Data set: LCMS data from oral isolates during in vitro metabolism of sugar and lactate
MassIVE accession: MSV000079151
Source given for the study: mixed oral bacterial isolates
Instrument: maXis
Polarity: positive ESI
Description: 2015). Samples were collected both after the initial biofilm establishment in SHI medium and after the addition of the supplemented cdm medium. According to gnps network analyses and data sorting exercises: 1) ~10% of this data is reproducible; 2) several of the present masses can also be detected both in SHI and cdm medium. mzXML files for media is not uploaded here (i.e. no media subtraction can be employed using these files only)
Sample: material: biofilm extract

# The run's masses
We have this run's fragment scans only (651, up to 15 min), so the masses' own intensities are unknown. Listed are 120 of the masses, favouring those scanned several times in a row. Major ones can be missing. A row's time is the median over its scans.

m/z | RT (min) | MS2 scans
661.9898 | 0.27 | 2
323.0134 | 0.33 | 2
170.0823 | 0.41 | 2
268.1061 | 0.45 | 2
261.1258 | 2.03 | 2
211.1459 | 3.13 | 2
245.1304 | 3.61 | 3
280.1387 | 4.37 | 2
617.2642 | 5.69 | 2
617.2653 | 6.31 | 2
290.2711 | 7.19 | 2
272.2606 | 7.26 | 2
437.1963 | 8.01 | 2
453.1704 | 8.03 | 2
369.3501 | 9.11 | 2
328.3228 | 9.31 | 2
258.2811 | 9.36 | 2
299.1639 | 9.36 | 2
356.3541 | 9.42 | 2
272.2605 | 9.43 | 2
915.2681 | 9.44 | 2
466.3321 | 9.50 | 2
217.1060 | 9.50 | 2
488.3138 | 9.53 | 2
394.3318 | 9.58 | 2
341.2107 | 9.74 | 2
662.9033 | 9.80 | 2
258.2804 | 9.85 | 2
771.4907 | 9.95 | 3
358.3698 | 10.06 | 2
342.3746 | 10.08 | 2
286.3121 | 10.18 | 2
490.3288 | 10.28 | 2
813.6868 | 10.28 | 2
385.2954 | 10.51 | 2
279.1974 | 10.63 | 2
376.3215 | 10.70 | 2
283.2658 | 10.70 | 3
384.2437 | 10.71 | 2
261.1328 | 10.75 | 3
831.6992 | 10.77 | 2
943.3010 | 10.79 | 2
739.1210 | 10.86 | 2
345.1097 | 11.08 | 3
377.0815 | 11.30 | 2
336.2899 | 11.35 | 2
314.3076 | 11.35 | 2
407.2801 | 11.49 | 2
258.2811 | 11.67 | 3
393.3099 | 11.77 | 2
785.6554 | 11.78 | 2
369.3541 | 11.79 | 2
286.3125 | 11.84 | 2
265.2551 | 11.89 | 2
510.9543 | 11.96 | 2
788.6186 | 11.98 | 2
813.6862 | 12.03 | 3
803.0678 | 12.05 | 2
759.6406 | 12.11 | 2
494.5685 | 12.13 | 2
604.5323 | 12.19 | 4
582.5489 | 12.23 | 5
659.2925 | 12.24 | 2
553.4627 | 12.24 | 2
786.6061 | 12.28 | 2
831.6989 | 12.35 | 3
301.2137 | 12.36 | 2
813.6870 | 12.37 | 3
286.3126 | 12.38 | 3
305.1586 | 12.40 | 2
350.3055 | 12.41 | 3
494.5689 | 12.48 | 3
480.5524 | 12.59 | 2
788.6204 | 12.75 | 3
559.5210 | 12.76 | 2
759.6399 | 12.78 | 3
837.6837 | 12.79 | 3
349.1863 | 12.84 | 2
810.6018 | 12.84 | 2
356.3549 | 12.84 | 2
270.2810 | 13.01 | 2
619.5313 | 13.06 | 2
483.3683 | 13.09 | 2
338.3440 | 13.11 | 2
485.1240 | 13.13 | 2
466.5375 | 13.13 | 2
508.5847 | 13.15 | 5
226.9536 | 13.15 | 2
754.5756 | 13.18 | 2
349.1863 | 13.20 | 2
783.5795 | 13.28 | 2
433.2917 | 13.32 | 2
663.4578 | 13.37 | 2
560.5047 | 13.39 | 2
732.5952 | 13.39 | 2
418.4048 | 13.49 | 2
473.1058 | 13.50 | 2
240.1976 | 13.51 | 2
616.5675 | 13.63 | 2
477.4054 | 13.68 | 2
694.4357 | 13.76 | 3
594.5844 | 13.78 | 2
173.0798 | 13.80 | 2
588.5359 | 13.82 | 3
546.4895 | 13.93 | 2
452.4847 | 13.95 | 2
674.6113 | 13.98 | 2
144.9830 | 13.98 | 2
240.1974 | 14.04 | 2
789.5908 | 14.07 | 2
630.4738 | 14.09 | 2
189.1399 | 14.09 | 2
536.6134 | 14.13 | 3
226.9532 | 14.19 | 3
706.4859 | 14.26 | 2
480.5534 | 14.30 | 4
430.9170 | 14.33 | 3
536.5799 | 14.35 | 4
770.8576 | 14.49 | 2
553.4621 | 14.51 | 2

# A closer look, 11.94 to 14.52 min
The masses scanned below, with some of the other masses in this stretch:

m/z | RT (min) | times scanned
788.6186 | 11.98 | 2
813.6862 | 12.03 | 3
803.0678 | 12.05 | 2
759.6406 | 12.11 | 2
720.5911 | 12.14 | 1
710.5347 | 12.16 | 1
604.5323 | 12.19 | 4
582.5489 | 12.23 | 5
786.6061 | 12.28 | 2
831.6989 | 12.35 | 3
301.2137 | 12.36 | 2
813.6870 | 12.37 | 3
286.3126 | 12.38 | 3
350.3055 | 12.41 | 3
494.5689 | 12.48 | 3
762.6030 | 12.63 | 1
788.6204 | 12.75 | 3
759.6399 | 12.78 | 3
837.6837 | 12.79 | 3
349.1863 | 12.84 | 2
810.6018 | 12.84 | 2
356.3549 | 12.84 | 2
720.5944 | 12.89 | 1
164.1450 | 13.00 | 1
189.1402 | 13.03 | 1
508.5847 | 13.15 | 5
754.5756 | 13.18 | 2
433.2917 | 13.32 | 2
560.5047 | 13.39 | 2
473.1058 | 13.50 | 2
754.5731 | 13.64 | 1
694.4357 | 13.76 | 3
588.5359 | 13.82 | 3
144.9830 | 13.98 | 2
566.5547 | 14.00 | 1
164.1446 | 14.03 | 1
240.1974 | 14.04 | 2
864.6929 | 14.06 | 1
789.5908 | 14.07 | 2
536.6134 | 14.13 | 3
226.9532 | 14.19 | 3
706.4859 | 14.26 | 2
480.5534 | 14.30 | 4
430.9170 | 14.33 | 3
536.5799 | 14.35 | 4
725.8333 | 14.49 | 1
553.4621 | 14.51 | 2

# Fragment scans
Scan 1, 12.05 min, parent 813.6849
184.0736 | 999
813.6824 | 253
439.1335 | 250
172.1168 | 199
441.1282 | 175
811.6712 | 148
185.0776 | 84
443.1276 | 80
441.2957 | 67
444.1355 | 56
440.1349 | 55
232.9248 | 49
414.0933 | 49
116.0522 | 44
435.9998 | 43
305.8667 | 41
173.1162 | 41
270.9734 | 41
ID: Level 3: SM 42:2;O2 | C47H93N2O6P | [M+H]+. Sum composition; the individual chains are not resolved.
Peak assignments: 813.6824 = precursor; 173.1162 = C9H17O3+

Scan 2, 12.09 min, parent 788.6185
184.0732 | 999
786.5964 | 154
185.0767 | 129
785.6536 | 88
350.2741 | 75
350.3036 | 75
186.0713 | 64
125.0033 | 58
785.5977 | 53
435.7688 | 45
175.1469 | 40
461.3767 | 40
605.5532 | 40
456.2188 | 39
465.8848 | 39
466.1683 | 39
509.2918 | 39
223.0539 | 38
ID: Level 3: PC 36:1 | C44H86NO8P | [M+H]+.
Peak assignments: 350.3036 = C22H40NO2+; 175.1469 = C13H19+

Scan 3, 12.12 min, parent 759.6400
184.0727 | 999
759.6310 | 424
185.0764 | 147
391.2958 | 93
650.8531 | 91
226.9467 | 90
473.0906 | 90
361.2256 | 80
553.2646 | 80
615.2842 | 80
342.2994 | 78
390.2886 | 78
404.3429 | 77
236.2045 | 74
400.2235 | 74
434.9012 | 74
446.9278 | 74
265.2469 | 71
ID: Lipid: SM 38:1;O2 (C43H87N2O6P, [M+H]+). Only the total of carbons and double bonds is known.
Peak assignments: 759.6310 = precursor; 342.2994 = C20H40NO3+; 184.0727 = C5H15NO4P+

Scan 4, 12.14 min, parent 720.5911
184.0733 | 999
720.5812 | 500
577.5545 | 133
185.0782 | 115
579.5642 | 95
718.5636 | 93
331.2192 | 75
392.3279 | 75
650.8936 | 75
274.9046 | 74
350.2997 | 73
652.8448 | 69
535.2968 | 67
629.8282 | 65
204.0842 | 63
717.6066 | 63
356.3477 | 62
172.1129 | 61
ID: Composition C40H83NO7P+; not identified further. Class: Glycerophospholipids.
Peak assignments: 720.5812 = precursor; 577.5545 = C38H73O3+; 356.3477 = C22H46NO2+; 172.1129 = C12H14N+

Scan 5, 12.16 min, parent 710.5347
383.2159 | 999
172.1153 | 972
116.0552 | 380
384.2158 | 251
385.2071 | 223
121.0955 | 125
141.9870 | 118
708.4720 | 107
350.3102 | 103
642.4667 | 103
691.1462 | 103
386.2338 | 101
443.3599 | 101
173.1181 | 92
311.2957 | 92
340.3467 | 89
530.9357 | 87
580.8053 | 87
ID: Losses from the precursor: C5H8 to 642.4667. Small ions: 121.0955 C4H13N2O2+. No confident formula. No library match.

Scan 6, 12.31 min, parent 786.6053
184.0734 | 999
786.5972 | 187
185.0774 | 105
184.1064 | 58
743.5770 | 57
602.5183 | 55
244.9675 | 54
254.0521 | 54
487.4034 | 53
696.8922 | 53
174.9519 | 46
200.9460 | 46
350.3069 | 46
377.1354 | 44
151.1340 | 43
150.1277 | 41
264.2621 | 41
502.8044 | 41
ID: Level 3: PC 36:2 | C44H84NO8P | [M+H]+.
Peak assignments: 786.5972 = precursor; 350.3069 = C22H40NO2+; 150.1277 = C10H16N+

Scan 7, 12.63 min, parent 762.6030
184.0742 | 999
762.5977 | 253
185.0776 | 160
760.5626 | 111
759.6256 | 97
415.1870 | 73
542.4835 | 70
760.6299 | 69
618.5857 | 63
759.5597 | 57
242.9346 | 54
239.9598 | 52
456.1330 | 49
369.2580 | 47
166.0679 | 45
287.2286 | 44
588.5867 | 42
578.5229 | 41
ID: Level 3: PC 34:0 | C42H84NO8P | [M+H]+. Sum composition; the individual chains are not resolved.

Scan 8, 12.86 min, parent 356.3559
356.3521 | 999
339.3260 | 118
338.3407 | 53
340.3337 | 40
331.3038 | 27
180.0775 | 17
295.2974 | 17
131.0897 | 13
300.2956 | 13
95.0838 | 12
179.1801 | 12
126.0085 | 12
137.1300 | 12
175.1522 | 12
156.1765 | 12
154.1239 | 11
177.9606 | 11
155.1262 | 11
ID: Likely formula C22H45NO2 ([M+H]+, ion C22H46NO2+).
Chance of each structure for C22H45NO2 [M+H]+: Arachidoyl Ethanolamide, CCCCCCCCCCCCCCCCCCCC(=O)NCCO: 31%; other: 69%
Peak assignments: 356.3521 = precursor; 339.3260 = C22H43O2+; 338.3407 = C22H44NO+; 295.2974 = C20H39O+; 179.1801 = C13H23+; 154.1239 = C9H16NO+; 95.0838 = C7H11+

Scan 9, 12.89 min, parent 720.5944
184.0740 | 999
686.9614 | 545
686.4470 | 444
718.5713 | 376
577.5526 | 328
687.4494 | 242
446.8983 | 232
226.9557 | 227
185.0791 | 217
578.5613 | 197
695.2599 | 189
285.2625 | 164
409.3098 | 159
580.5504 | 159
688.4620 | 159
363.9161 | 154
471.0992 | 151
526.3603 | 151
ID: Lipid: PC O-32:0 (C40H82NO7P, [M+H]+).
Peak assignments: 409.3098 = C21H46O5P+

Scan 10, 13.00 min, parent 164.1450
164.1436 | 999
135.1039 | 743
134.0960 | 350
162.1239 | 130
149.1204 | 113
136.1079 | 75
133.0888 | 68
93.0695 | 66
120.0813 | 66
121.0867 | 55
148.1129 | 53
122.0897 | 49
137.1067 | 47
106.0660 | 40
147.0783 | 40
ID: Likely formula C11H17N ([M+H]+, ion C11H18N+). Class: Pyridines and derivatives.
Peak assignments: 164.1436 = precursor; 148.1129 = C10H14N+; 134.0960 = C9H12N+; 120.0813 = C8H10N+; 106.0660 = C7H8N+; 93.0695 = C7H9+

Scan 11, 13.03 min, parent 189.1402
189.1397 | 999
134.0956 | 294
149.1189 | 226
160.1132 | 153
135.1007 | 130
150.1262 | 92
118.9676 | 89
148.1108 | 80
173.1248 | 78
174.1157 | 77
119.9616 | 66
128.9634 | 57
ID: Composition C12H17N2+; not identified further.
Peak assignments: 189.1397 = precursor; 160.1132 = C11H14N+; 150.1262 = C10H16N+; 148.1108 = C10H14N+; 134.0956 = C9H12N+

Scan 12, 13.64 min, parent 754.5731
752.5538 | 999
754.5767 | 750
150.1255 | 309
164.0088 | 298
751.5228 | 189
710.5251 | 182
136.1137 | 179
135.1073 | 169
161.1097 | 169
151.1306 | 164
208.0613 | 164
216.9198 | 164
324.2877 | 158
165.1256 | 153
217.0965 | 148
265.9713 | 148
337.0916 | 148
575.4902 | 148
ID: Tentative composition C41H82NNaO7P+. This ion alone may not settle the call.
Peak assignments: 754.5767 = precursor; 208.0613 = C10H10NO4+; 150.1255 = C8H17NNa+; 136.1137 = C9H14N+

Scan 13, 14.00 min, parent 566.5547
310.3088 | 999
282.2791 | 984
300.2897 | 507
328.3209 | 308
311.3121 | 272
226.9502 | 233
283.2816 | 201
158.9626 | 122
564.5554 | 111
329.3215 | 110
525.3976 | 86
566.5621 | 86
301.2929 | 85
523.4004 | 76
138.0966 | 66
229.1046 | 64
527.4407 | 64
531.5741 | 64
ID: Likely formula C36H71NO3 ([M+H]+, ion C36H72NO3+).
Chance of each structure for C36H71NO3 [M+H]+: CCCCCCCCCCCCCCCCCC(=O)NCCOC(=O)CCCCCCCCCCCCCCC (in silico): 8%; CCCCCCCCCCCCCCCCCC(=O)OCCNC(=O)CCCCCCCCCCCCCCC (in silico): 6%; N-hexadecanoyl-N-(2-hydroxyethyl)octadecanamide, CCCCCCCCCCCCCCCCCC(=O)N(CCO)C(=O)CCCCCCCCCCCCCCC: 5%; other: 81%
Peak assignments: 328.3209 = C20H42NO2+; 310.3088 = C20H40NO+; 300.2897 = C18H38NO2+; 282.2791 = C18H36NO+

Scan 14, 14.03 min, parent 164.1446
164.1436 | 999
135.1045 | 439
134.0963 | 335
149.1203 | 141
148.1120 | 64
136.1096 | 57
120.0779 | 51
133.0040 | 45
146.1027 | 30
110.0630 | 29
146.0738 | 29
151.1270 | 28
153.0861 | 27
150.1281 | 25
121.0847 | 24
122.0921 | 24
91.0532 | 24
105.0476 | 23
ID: Likely formula C11H17N ([M+H]+, ion C11H18N+). Class: Pyridines and derivatives.
Peak assignments: 150.1281 = C10H16N+; 148.1120 = C10H14N+; 134.0963 = C9H12N+; 91.0532 = C7H7+

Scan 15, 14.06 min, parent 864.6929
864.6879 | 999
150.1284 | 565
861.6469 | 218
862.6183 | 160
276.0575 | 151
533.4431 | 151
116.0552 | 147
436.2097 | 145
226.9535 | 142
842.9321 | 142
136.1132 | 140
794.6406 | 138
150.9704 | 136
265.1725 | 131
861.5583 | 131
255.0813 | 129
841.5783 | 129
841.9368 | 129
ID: Small ions: 150.1284 C10H16N+, 136.1132 C9H14N+. No confident formula. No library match.

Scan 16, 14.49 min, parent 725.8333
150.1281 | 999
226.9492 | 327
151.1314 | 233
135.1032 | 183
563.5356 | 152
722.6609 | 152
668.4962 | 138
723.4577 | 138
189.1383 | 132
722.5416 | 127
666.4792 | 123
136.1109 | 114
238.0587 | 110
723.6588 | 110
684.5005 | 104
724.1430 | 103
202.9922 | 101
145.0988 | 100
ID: Small ions: 150.1281 C10H16N+. No confident formula. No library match.

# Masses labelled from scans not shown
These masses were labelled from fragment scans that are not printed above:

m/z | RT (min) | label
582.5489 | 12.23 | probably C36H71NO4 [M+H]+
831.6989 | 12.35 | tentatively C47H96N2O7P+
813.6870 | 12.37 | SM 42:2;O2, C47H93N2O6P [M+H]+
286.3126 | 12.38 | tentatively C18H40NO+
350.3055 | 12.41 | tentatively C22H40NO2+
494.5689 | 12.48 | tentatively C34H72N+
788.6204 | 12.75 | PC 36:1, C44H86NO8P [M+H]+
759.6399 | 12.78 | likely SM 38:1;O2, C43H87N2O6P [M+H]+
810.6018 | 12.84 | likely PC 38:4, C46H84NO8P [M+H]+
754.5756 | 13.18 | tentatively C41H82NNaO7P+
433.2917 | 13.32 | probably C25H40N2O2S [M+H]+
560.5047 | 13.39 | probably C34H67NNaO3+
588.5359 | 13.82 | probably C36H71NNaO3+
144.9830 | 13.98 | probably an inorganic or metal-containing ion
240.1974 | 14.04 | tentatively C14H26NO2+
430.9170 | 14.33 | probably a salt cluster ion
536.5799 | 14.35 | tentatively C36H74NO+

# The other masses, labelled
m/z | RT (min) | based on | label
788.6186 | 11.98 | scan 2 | PC 36:1, C44H86NO8P [M+H]+
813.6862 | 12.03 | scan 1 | SM 42:2;O2, C47H93N2O6P [M+H]+
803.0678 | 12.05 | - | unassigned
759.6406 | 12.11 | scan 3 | SM 38:1;O2, C43H87N2O6P [M+H]+
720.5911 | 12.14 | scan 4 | C40H83NO7P+
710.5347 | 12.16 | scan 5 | unassigned
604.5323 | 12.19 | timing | probably [M+Na]+ of the molecule that gives 582.5489 (C36H71NO4)
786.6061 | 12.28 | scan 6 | PC 36:2, C44H84NO8P [M+H]+
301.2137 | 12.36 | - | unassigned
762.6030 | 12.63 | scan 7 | PC 34:0, C42H84NO8P [M+H]+
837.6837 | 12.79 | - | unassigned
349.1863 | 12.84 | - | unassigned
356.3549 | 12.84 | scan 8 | probably C22H45NO2 [M+H]+
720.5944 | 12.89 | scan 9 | PC O-32:0, C40H82NO7P [M+H]+
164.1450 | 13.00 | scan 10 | probably C11H17N [M+H]+
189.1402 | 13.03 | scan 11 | C12H17N2+
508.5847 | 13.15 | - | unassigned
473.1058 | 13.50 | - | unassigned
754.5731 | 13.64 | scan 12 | tentatively C41H82NNaO7P+
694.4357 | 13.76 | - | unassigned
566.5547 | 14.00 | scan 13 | probably C36H71NO3 [M+H]+
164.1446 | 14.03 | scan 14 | probably C11H17N [M+H]+
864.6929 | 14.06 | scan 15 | unassigned
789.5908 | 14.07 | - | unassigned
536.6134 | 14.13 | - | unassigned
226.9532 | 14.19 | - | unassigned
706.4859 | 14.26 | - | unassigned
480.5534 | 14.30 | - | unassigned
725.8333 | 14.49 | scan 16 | unassigned
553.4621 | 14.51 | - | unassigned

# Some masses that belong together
- At 12.23 min, 2 masses probably come from one molecule, C36H71NO4: 582.5489 [M+H]+ and 604.5323 [M+Na]+.